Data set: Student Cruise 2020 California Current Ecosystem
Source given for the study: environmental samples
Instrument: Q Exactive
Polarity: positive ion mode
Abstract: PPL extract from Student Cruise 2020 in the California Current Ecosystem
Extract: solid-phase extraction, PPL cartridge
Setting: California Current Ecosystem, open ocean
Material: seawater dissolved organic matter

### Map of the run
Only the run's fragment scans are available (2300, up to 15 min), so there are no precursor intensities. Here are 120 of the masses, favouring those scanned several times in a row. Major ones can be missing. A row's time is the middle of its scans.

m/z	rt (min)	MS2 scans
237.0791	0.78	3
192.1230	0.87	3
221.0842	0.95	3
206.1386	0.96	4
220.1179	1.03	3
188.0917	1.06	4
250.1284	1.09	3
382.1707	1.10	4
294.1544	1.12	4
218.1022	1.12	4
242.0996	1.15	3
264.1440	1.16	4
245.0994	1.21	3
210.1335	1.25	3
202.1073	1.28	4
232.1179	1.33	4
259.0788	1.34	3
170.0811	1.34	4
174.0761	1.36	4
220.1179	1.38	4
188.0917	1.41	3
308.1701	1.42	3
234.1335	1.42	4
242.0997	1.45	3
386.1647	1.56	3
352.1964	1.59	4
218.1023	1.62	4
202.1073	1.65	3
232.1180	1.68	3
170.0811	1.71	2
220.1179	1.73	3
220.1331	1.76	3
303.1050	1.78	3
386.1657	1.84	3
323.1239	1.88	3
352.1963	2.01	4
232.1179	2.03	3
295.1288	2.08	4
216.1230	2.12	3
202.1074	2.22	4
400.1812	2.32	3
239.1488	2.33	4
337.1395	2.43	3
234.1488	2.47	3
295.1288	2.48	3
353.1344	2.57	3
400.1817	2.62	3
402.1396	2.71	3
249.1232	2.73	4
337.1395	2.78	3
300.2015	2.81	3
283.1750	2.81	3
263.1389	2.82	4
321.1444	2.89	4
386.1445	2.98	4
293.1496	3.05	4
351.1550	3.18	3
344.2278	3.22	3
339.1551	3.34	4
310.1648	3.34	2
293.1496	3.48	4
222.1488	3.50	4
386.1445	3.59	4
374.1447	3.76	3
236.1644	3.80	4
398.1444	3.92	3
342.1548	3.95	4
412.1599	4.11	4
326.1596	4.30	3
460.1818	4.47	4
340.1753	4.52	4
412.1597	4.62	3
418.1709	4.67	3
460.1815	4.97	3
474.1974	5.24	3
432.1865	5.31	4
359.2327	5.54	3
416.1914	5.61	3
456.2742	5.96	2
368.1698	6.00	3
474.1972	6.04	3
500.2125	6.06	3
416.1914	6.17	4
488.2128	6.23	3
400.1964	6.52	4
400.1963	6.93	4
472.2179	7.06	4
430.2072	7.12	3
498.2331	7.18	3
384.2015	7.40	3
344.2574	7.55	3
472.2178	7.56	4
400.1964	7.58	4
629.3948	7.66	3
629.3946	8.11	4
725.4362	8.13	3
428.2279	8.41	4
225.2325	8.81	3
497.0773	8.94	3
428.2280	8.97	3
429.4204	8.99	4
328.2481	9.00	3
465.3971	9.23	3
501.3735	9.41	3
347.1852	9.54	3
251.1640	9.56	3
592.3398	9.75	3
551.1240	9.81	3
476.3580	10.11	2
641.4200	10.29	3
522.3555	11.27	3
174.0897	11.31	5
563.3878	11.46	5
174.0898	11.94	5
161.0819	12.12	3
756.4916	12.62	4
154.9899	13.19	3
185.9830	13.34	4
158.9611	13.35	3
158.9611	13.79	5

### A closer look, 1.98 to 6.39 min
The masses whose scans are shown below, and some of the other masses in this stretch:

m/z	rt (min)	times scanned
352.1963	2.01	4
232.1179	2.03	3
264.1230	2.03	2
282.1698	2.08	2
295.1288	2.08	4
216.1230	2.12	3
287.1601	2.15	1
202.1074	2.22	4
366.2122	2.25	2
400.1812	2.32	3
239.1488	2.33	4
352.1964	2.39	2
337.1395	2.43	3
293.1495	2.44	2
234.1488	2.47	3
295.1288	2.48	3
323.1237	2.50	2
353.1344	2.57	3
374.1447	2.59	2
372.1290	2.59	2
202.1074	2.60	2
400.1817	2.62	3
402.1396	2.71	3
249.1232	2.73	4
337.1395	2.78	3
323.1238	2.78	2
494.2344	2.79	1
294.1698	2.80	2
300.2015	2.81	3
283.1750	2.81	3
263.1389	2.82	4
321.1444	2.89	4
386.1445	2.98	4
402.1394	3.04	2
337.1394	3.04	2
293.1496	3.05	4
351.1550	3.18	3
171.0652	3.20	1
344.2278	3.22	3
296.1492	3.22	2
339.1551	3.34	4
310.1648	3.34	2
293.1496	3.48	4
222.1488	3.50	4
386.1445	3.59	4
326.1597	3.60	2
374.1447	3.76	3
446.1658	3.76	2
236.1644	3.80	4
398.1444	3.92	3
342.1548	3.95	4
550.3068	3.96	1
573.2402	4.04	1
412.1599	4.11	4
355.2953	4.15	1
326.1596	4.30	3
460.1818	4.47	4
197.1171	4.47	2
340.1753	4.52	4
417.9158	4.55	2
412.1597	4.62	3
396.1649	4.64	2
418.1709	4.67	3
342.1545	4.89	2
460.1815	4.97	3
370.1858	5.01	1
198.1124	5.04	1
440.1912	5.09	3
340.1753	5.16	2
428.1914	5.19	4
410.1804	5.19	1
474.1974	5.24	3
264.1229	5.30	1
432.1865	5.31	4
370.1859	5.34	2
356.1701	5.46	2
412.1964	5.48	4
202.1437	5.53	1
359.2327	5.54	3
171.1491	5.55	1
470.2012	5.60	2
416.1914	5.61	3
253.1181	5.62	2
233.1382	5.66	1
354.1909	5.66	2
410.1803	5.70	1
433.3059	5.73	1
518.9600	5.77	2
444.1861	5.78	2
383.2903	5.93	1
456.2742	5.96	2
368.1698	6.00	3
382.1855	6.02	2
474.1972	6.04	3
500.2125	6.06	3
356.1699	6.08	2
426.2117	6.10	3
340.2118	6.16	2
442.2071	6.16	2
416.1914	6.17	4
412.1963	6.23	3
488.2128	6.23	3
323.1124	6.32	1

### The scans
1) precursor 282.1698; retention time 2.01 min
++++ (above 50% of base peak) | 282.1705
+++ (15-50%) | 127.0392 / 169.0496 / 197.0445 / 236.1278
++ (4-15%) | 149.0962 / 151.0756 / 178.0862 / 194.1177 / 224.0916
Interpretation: Tentative composition C15H24NO4+. Confidence 0.84.
Peak formulas, by exact mass:
- 127.0392 C6H7O3+
- 149.0962 C10H13O+
- 151.0756 C9H11O2+
- 169.0496 C8H9O4+
- 178.0862 C10H12NO2+
- 194.1177 C11H16NO2+
- 224.0916 C11H14NO4+
- 236.1278 C13H18NO3+
- 282.1705 C15H24NO4+ (precursor)

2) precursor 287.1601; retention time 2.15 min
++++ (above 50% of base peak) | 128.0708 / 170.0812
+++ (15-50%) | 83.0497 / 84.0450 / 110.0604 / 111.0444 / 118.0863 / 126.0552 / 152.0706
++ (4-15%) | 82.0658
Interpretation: Ion formula C13H23N2O5+; adduct and structure open. Confidence 0.98.
Peak formulas, by exact mass:
- 82.0658 C5H8N+
- 83.0497 C5H7O+
- 84.0450 C4H6NO+
- 110.0604 C6H8NO+
- 111.0444 C6H7O2+
- 118.0863 C5H12NO2+
- 126.0552 C6H8NO2+
- 128.0708 C6H10NO2+
- 152.0706 C8H10NO2+
- 170.0812 C8H12NO3+

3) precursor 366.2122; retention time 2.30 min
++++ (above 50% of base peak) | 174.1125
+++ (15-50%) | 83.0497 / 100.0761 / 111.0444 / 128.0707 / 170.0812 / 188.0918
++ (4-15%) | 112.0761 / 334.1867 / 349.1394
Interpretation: C16H32NO8+; most likely C16H31NO8 as [M+H]+. No structure assigned. Confidence 0.90. Class: Organooxygen compounds.
Peak formulas, by exact mass:
- 83.0497 C5H7O+
- 100.0761 C5H10NO+
- 111.0444 C6H7O2+
- 112.0761 C6H10NO+
- 128.0707 C6H10NO2+
- 170.0812 C8H12NO3+
- 174.1125 C8H16NO3+
- 188.0918 C8H14NO4+
- 334.1867 C15H28NO7+

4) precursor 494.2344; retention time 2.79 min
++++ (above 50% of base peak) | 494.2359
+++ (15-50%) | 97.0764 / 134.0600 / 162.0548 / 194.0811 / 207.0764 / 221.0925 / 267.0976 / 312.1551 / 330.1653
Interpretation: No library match. No confident formula. Fragments with one fitting formula: 97.0764 C5H9N2+.

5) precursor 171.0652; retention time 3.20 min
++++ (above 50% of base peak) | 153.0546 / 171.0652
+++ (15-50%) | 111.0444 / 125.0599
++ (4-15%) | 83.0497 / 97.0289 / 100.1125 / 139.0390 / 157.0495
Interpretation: Ion formula C8H11O4+; adduct and structure open. Confidence 1.00.
Peak formulas, by exact mass:
- 83.0497 C5H7O+
- 97.0289 C5H5O2+
- 111.0444 C6H7O2+
- 125.0599 C7H9O2+
- 139.0390 C7H7O3+
- 153.0546 C8H9O3+
- 157.0495 C7H9O4+
- 171.0652 C8H11O4+ (precursor)

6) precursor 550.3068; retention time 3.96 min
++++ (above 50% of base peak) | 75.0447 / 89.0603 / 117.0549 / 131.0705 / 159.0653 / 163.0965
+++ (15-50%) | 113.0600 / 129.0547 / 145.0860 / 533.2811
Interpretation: C22H48NO14+; most likely C22H44O14 as [M+NH4]+. No structure assigned. Confidence 0.99.
Peak formulas, by exact mass:
- 75.0447 C3H7O2+
- 89.0603 C4H9O2+
- 113.0600 C6H9O2+
- 117.0549 C5H9O3+
- 129.0547 C6H9O3+
- 131.0705 C6H11O3+
- 145.0860 C7H13O3+
- 159.0653 C7H11O4+
- 163.0965 C7H15O4+
- 533.2811 C22H45O14+

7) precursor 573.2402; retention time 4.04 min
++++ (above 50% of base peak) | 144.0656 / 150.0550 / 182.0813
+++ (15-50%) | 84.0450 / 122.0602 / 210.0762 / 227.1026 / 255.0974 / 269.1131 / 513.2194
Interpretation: Ion formula C24H37N4O12+; adduct and structure open. Confidence 0.91. Class: Carboxylic acids and derivatives.
Peak formulas, by exact mass:
- 84.0450 C4H6NO+
- 122.0602 C7H8NO+
- 144.0656 C6H10NO3+
- 150.0550 C8H8NO2+
- 182.0813 C9H12NO3+
- 210.0762 C10H12NO4+
- 227.1026 C10H15N2O4+
- 255.0974 C11H15N2O5+
- 269.1131 C12H17N2O5+
- 513.2194 C22H33N4O10+

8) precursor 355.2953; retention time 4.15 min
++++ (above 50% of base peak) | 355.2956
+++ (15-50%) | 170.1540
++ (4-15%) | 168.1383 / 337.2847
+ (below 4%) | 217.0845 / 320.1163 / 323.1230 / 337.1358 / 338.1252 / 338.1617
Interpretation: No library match. Ranked ion formulas (unconfirmed): C20H39N2O3+ 0.95. If right, neutral C20H38N2O3, [M+H]+. If C20H39N2O3+: peaks explained: 337.2847 C20H37N2O2+, 170.1540 C10H20NO+, 168.1383 C10H18NO+. Neutral losses: H2O to 337.2847.

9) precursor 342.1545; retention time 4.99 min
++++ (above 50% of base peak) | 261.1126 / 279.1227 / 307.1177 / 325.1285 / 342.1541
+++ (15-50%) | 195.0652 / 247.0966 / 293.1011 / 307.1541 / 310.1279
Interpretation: Ion formula C16H24NO7+; adduct and structure open. Confidence 1.00.
Peak formulas, by exact mass:
- 195.0652 C10H11O4+
- 247.0966 C14H15O4+
- 261.1126 C15H17O4+
- 279.1227 C15H19O5+
- 307.1177 C16H19O6+
- 325.1285 C16H21O7+
- 342.1541 C16H24NO7+ (precursor)

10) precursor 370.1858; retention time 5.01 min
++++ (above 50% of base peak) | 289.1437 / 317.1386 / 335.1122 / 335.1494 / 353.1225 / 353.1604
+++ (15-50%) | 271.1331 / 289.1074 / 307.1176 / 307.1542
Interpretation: C18H28NO7+; most likely C18H24O7 as [M+NH4]+. No structure assigned. Confidence 0.98.
Peak formulas, by exact mass:
- 271.1331 C17H19O3+
- 289.1074 C16H17O5+
- 289.1437 C17H21O4+
- 307.1176 C16H19O6+
- 307.1542 C17H23O5+
- 317.1386 C18H21O5+
- 335.1494 C18H23O6+
- 353.1604 C18H25O7+

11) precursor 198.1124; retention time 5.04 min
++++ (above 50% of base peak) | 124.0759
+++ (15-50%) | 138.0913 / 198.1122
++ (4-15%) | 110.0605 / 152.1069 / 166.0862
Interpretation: C10H16NO3+; most likely C10H15NO3 as [M+H]+. No structure assigned. Confidence 0.72.
Peak formulas, by exact mass:
- 110.0605 C6H8NO+
- 124.0759 C7H10NO+
- 138.0913 C8H12NO+
- 152.1069 C9H14NO+
- 166.0862 C9H12NO2+
- 198.1122 C10H16NO3+ (precursor)

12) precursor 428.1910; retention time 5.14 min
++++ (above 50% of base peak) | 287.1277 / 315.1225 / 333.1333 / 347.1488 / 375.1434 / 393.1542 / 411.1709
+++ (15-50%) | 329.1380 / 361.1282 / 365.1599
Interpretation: C20H30NO9+; most likely C20H26O9 as [M+NH4]+. No structure assigned. Confidence 0.98.
Peak formulas, by exact mass:
- 287.1277 C17H19O4+
- 315.1225 C18H19O5+
- 333.1333 C18H21O6+
- 347.1488 C19H23O6+
- 361.1282 C19H21O7+
- 365.1599 C19H25O7+
- 393.1542 C20H25O8+

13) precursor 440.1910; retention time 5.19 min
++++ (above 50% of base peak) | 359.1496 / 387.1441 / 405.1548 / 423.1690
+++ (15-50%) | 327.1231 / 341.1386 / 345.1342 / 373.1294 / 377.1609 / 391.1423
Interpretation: C21H30NO9+; most likely C21H26O9 as [M+NH4]+. No structure assigned. Confidence 0.94.
Peak formulas, by exact mass:
- 327.1231 C19H19O5+
- 341.1386 C20H21O5+
- 345.1342 C19H21O6+
- 359.1496 C20H23O6+
- 373.1294 C20H21O7+
- 377.1609 C20H25O7+
- 387.1441 C21H23O7+
- 405.1548 C21H25O8+

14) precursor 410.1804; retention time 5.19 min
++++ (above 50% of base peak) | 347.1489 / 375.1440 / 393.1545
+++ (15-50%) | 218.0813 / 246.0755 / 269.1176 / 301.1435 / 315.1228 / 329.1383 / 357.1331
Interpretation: Ion formula C20H28NO8+; adduct and structure open. Confidence 0.97.
Peak formulas, by exact mass:
- 218.0813 C12H12NO3+
- 269.1176 C17H17O3+
- 301.1435 C18H21O4+
- 315.1228 C18H19O5+
- 329.1383 C19H21O5+
- 347.1489 C19H23O6+
- 357.1331 C20H21O6+
- 375.1440 C20H23O7+
- 393.1545 C20H25O8+

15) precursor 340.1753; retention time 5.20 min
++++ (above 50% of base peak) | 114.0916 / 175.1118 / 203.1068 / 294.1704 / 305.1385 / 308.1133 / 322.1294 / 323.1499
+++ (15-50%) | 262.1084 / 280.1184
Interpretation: Ion formula C17H26NO6+; adduct and structure open. Confidence 1.00.
Peak formulas, by exact mass:
- 114.0916 C6H12NO+
- 175.1118 C12H15O+
- 203.1068 C13H15O2+
- 262.1084 C14H16NO4+
- 280.1184 C14H18NO5+
- 294.1704 C16H24NO4+
- 305.1385 C17H21O5+
- 323.1499 C17H23O6+

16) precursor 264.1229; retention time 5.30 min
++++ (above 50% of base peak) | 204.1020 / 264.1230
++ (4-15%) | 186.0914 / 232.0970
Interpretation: Ion formula C14H18NO4+; adduct and structure open. Confidence 1.00.
Peak formulas, by exact mass:
- 186.0914 C12H12NO+
- 204.1020 C12H14NO2+
- 232.0970 C13H14NO3+
- 264.1230 C14H18NO4+ (precursor)

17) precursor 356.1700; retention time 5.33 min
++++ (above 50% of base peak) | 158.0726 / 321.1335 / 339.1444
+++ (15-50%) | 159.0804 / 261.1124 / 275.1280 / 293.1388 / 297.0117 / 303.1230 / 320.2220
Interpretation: C17H26NO7+; most likely C17H22O7 as [M+NH4]+. No structure assigned. Confidence 0.99.
Peak formulas, by exact mass:
- 158.0726 C11H10O+•
- 159.0804 C11H11O+
- 261.1124 C15H17O4+
- 275.1280 C16H19O4+
- 293.1388 C16H21O5+
- 303.1230 C17H19O5+
- 321.1335 C17H21O6+
- 339.1444 C17H23O7+

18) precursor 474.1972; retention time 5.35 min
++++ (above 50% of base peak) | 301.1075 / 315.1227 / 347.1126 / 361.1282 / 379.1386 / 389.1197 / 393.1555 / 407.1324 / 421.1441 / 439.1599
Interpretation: C21H32NO11+; most likely C21H28O11 as [M+NH4]+. No structure assigned. Confidence 0.90.
Peak formulas, by exact mass:
- 315.1227 C18H19O5+
- 347.1126 C18H19O7+
- 361.1282 C19H21O7+
- 379.1386 C19H23O8+
- 393.1555 C20H25O8+
- 439.1599 C21H27O10+

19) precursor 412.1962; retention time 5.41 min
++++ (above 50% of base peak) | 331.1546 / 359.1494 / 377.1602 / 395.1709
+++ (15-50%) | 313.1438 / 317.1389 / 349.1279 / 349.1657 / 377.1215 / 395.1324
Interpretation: C20H30NO8+; most likely C20H26O8 as [M+NH4]+. No structure assigned. Confidence 0.99.
Peak formulas, by exact mass:
- 313.1438 C19H21O4+
- 317.1389 C18H21O5+
- 331.1546 C19H23O5+
- 349.1279 C18H21O7+
- 349.1657 C19H25O6+
- 359.1494 C20H23O6+
- 377.1602 C20H25O7+
- 395.1709 C20H27O8+

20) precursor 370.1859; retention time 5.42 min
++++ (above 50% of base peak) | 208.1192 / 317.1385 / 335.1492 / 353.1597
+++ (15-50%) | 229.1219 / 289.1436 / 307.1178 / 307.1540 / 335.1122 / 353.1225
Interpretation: Ion formula C18H28NO7+; adduct and structure open. Confidence 1.00.
Peak formulas, by exact mass:
- 208.1192 C8H18NO5+
- 229.1219 C15H17O2+
- 289.1436 C17H21O4+
- 307.1178 C16H19O6+
- 307.1540 C17H23O5+
- 317.1385 C18H21O5+
- 335.1492 C18H23O6+
- 353.1597 C18H25O7+

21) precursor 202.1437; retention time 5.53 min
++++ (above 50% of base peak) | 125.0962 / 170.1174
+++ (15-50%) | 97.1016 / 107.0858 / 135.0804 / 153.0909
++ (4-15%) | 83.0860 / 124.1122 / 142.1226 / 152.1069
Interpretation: Ion formula C10H20NO3+; adduct and structure open. Confidence 1.00. Class: Fatty Acyls.
Peak formulas, by exact mass:
- 83.0860 C6H11+
- 97.1016 C7H13+
- 107.0858 C8H11+
- 124.1122 C8H14N+
- 125.0962 C8H13O+
- 135.0804 C9H11O+
- 142.1226 C8H16NO+
- 152.1069 C9H14NO+
- 153.0909 C9H13O2+
- 170.1174 C9H16NO2+

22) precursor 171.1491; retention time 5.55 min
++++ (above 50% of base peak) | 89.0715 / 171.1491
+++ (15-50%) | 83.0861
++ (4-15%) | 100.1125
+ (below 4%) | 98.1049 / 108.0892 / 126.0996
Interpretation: C9H19N2O+; most likely C9H18N2O as [M+H]+. No structure assigned. Confidence 0.91.
Peak formulas, by exact mass:
- 83.0861 C6H11+
- 89.0715 C3H9N2O+
- 100.1125 C6H14N+
- 171.1491 C9H19N2O+ (precursor)
Candidates for C9H18N2O [M+H]+, with the chance of each:
- 2-amino-N-cyclohexylpropanamide, CC(N)C(=O)NC1CCCCC1, p=8%
- 2-(methylamino)-N-(1-methylcyclopentyl)acetamide, CNCC(=O)NC1(C)CCCC1, p=4%
- 1-Cyclohexyl-3-ethylurea, CCNC(=O)NC1CCCCC1, p=4%
- other, p=84%

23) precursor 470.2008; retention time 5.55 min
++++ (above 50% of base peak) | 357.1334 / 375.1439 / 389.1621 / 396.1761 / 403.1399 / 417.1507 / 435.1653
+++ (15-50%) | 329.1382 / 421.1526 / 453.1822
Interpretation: C22H32NO10+; most likely C22H28O10 as [M+NH4]+. No structure assigned. Confidence 0.95.
Peak formulas, by exact mass:
- 329.1382 C19H21O5+
- 357.1334 C20H21O6+
- 375.1439 C20H23O7+
- 403.1399 C21H23O8+
- 435.1653 C22H27O9+

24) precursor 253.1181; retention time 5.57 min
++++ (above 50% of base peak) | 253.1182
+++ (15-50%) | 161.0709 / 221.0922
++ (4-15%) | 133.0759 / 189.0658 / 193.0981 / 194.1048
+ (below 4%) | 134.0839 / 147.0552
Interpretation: C12H17N2O4+; most likely C12H16N2O4 as [M+H]+. No structure assigned. Confidence 0.99.
Peak formulas, by exact mass:
- 133.0759 C8H9N2+
- 147.0552 C8H7N2O+
- 161.0709 C9H9N2O+
- 189.0658 C10H9N2O2+
- 193.0981 C10H13N2O2+
- 194.1048 C10H14N2O2+•
- 221.0922 C11H13N2O3+
- 253.1182 C12H17N2O4+ (precursor)
Candidates for C12H16N2O4 [M+H]+, with the chance of each:
- methyl 3-[5-(3-methoxy-3-oxopropyl)pyrazin-2-yl]propanoate, COC(=O)CCc1cnc(CCC(=O)OC)cn1, p=11%
- other, p=89%

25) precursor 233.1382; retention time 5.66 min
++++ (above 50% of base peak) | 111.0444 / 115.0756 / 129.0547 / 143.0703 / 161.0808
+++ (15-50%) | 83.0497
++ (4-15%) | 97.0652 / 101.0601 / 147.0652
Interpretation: C11H21O5+; most likely C11H20O5 as [M+H]+. No structure assigned. Confidence 1.00.
Peak formulas, by exact mass:
- 83.0497 C5H7O+
- 97.0652 C6H9O+
- 101.0601 C5H9O2+
- 111.0444 C6H7O2+
- 115.0756 C6H11O2+
- 129.0547 C6H9O3+
- 143.0703 C7H11O3+
- 147.0652 C6H11O4+
- 161.0808 C7H13O4+
Candidates for C11H20O5 [M+H]+, with the chance of each:
- 6-O-(4-hydroxybutyl) 1-O-methyl hexanedioate, COC(=O)CCCCC(=O)OCCCCO, p=26%
- 7-(4-hydroxybutoxy)-7-oxoheptanoic acid, O=C(O)CCCCCC(=O)OCCCCO, p=16%
- neopentyl glycol adipate, CC(C)(CO)COC(=O)CCCCC(=O)O, p=3%
- other, p=55%

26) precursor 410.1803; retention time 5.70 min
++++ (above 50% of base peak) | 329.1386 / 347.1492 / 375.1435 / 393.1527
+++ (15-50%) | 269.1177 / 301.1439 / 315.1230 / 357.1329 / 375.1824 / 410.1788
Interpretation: C20H28NO8+; most likely C20H24O8 as [M+NH4]+. No structure assigned. Confidence 0.96.
Peak formulas, by exact mass:
- 269.1177 C17H17O3+
- 301.1439 C18H21O4+
- 315.1230 C18H19O5+
- 329.1386 C19H21O5+
- 347.1492 C19H23O6+
- 375.1435 C20H23O7+
- 410.1788 C20H28NO8+ (precursor)

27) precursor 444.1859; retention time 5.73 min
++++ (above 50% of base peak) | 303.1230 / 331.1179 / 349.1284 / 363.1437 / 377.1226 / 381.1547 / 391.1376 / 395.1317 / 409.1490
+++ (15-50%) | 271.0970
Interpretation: C20H30NO10+; most likely C20H26O10 as [M+NH4]+. No structure assigned. Confidence 0.96.
Peak formulas, by exact mass:
- 303.1230 C17H19O5+
- 331.1179 C18H19O6+
- 349.1284 C18H21O7+
- 363.1437 C19H23O7+
- 381.1547 C19H25O8+
- 409.1490 C20H25O9+

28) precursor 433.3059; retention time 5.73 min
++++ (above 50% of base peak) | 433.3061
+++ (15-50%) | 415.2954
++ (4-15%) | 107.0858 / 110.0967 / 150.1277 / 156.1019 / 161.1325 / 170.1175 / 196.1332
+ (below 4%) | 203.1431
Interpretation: C25H41N2O4+; most likely C25H40N2O4 as [M+H]+. No structure assigned. Confidence 0.81.
Peak formulas, by exact mass:
- 107.0858 C8H11+
- 110.0967 C7H12N+
- 150.1277 C10H16N+
- 156.1019 C8H14NO2+
- 161.1325 C12H17+
- 170.1175 C9H16NO2+
- 196.1332 C11H18NO2+
- 203.1431 C14H19O+
- 415.2954 C25H39N2O3+
- 433.3061 C25H41N2O4+ (precursor)

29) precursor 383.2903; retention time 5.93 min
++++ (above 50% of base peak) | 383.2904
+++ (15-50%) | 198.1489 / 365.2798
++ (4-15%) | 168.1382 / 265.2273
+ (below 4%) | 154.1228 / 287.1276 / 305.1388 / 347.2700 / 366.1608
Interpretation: Tentative composition C21H39N2O4+. Confidence 0.84.
Peak formulas, by exact mass:
- 154.1228 C9H16NO+
- 168.1382 C10H18NO+
- 198.1489 C11H20NO2+
- 265.2273 C16H29N2O+
- 347.2700 C21H35N2O2+
- 365.2798 C21H37N2O3+
- 383.2904 C21H39N2O4+ (precursor)

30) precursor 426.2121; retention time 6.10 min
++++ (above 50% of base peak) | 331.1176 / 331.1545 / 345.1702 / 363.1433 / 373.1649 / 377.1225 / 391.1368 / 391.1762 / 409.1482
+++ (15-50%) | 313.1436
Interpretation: C21H32NO8+; most likely C21H28O8 as [M+NH4]+. No structure assigned. Confidence 0.98.
Peak formulas, by exact mass:
- 313.1436 C19H21O4+
- 331.1176 C18H19O6+
- 331.1545 C19H23O5+
- 345.1702 C20H25O5+
- 373.1649 C21H25O6+
- 391.1762 C21H27O7+

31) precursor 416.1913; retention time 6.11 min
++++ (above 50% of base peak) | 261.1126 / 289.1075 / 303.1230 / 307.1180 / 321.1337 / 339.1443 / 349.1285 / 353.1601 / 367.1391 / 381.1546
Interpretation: Ion formula C19H30NO9+; adduct and structure open. Confidence 1.00.
Peak formulas, by exact mass:
- 289.1075 C16H17O5+
- 303.1230 C17H19O5+
- 307.1180 C16H19O6+
- 321.1337 C17H21O6+
- 339.1443 C17H23O7+
- 349.1285 C18H21O7+
- 353.1601 C18H25O7+
- 367.1391 C18H23O8+
- 381.1546 C19H25O8+

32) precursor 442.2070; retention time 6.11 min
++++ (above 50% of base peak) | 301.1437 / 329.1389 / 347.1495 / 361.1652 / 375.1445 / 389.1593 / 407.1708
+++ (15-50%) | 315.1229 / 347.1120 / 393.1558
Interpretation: C21H32NO9+; most likely C21H28O9 as [M+NH4]+. No structure assigned. Confidence 0.99.
Peak formulas, by exact mass:
- 301.1437 C18H21O4+
- 315.1229 C18H19O5+
- 329.1389 C19H21O5+
- 347.1495 C19H23O6+
- 361.1652 C20H25O6+
- 375.1445 C20H23O7+
- 389.1593 C21H25O7+
- 393.1558 C20H25O8+
- 407.1708 C21H27O8+

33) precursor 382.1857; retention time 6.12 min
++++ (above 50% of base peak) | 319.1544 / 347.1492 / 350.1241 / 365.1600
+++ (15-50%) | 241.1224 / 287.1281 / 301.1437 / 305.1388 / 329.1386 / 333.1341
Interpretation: C19H28NO7+; most likely C19H24O7 as [M+NH4]+. No structure assigned. Confidence 0.99.
Peak formulas, by exact mass:
- 241.1224 C16H17O2+
- 287.1281 C17H19O4+
- 301.1437 C18H21O4+
- 305.1388 C17H21O5+
- 319.1544 C18H23O5+
- 329.1386 C19H21O5+
- 333.1341 C18H21O6+
- 347.1492 C19H23O6+
- 365.1600 C19H25O7+

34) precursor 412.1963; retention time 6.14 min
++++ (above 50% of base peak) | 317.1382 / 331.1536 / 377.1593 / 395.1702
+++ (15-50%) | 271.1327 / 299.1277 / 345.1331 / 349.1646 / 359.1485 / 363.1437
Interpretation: C20H30NO8+; most likely C20H26O8 as [M+NH4]+. No structure assigned. Confidence 0.98.
Peak formulas, by exact mass:
- 271.1327 C17H19O3+
- 299.1277 C18H19O4+
- 317.1382 C18H21O5+
- 345.1331 C19H21O6+
- 349.1646 C19H25O6+
- 363.1437 C19H23O7+
- 377.1593 C20H25O7+
- 395.1702 C20H27O8+

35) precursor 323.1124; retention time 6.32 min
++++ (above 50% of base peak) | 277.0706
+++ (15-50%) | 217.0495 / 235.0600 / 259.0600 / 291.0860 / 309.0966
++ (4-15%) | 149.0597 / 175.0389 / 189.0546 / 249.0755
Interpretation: Ion formula C16H19O7+; adduct and structure open. Confidence 1.00.
Peak formulas, by exact mass:
- 149.0597 C9H9O2+
- 175.0389 C10H7O3+
- 189.0546 C11H9O3+
- 217.0495 C12H9O4+
- 235.0600 C12H11O5+
- 249.0755 C13H13O5+
- 259.0600 C14H11O5+
- 277.0706 C14H13O6+
- 309.0966 C15H17O7+

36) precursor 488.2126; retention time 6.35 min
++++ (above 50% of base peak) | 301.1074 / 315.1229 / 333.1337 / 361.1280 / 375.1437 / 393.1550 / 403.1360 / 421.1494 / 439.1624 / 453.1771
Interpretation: C22H34NO11+; most likely C22H30O11 as [M+NH4]+. No structure assigned. Confidence 0.95.
Peak formulas, by exact mass:
- 361.1280 C19H21O7+
- 375.1437 C20H23O7+
- 393.1550 C20H25O8+
- 421.1494 C21H25O9+
- 439.1624 C21H27O10+
- 453.1771 C22H29O10+

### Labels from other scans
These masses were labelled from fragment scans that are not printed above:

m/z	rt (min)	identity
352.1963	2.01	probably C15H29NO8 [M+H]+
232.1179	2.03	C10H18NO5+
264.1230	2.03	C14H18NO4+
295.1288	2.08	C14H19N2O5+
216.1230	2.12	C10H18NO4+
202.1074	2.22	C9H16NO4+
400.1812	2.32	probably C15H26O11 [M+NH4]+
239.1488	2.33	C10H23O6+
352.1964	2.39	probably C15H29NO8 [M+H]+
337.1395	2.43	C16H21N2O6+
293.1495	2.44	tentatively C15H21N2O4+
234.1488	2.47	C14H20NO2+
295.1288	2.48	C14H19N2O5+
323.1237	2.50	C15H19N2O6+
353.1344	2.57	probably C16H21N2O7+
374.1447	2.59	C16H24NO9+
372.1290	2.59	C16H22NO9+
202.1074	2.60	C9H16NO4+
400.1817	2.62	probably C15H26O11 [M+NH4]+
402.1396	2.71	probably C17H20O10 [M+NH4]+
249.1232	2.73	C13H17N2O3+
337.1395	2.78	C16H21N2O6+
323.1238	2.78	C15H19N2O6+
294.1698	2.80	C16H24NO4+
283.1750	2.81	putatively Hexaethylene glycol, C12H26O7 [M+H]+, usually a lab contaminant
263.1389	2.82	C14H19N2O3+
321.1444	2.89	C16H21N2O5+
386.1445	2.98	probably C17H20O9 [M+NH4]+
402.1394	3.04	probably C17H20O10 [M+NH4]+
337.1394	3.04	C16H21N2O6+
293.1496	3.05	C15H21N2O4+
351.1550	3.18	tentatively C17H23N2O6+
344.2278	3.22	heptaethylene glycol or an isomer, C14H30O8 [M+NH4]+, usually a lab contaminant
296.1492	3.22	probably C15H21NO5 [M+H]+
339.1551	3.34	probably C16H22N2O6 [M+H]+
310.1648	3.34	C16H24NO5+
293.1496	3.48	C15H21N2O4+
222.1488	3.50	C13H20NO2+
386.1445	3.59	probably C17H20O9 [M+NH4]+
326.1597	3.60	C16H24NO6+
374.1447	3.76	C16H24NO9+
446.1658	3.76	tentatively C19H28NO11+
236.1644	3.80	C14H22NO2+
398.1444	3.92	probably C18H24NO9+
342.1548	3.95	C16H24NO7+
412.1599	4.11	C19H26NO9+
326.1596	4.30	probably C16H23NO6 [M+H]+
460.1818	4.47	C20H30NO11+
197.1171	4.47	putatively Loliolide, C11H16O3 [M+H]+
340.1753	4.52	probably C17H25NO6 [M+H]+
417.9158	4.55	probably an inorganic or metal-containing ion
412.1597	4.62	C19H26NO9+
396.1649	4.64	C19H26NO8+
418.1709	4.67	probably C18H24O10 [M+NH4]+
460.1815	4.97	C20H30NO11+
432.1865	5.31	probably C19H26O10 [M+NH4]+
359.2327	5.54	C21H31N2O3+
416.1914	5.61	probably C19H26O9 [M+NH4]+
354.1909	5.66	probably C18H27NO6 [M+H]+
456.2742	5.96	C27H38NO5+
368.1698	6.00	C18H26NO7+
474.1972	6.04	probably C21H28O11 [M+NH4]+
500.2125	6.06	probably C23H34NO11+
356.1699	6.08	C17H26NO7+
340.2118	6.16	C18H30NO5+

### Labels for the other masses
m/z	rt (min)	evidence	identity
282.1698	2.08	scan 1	tentatively C15H24NO4+
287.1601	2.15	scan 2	C13H23N2O5+
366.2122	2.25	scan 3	probably C16H31NO8 [M+H]+
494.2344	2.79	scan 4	unknown
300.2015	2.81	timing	probably [M+NH4]+ of the molecule that gives 283.1750 (putatively Hexaethylene glycol), usually a lab contaminant
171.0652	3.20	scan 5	C8H11O4+
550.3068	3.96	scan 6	probably C22H44O14 [M+NH4]+
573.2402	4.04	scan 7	C24H37N4O12+
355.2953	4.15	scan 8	unknown
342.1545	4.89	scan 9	C16H24NO7+
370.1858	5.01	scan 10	probably C18H24O7 [M+NH4]+
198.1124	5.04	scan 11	probably C10H15NO3 [M+H]+
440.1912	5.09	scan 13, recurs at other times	probably C21H26O9 [M+NH4]+ (perhaps background, or a peak's tail)
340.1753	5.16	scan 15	C17H26NO6+
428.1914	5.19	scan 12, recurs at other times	probably C20H26O9 [M+NH4]+ (perhaps background, or a peak's tail)
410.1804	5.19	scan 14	C20H28NO8+
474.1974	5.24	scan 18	probably C21H28O11 [M+NH4]+
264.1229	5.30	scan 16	C14H18NO4+
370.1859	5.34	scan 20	C18H28NO7+
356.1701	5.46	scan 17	probably C17H22O7 [M+NH4]+
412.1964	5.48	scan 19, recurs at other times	probably C20H26O8 [M+NH4]+ (perhaps background, or a peak's tail)
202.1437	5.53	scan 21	C10H20NO3+
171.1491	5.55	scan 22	probably C9H18N2O [M+H]+
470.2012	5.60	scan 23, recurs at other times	probably C22H28O10 [M+NH4]+ (perhaps background, or a peak's tail)
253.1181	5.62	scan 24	probably C12H16N2O4 [M+H]+
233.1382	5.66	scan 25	probably C11H20O5 [M+H]+
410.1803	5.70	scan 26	probably C20H24O8 [M+NH4]+
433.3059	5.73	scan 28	probably C25H40N2O4 [M+H]+
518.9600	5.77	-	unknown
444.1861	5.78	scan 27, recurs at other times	probably C20H26O10 [M+NH4]+ (perhaps background, or a peak's tail)
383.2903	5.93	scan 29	tentatively C21H39N2O4+
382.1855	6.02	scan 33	probably C19H24O7 [M+NH4]+
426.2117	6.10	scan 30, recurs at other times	probably C21H28O8 [M+NH4]+ (perhaps background, or a peak's tail)
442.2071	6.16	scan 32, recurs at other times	probably C21H28O9 [M+NH4]+ (perhaps background, or a peak's tail)
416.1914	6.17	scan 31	C19H30NO9+
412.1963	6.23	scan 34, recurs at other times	probably C20H26O8 [M+NH4]+ (perhaps background, or a peak's tail)
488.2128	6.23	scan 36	probably C22H30O11 [M+NH4]+
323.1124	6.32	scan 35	C16H19O7+

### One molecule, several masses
- At 2.81 min, 2 masses probably come from one molecule, putatively Hexaethylene glycol (C12H26O7), usually a lab contaminant: 283.1750 [M+H]+ and 300.2015 [M+NH4]+.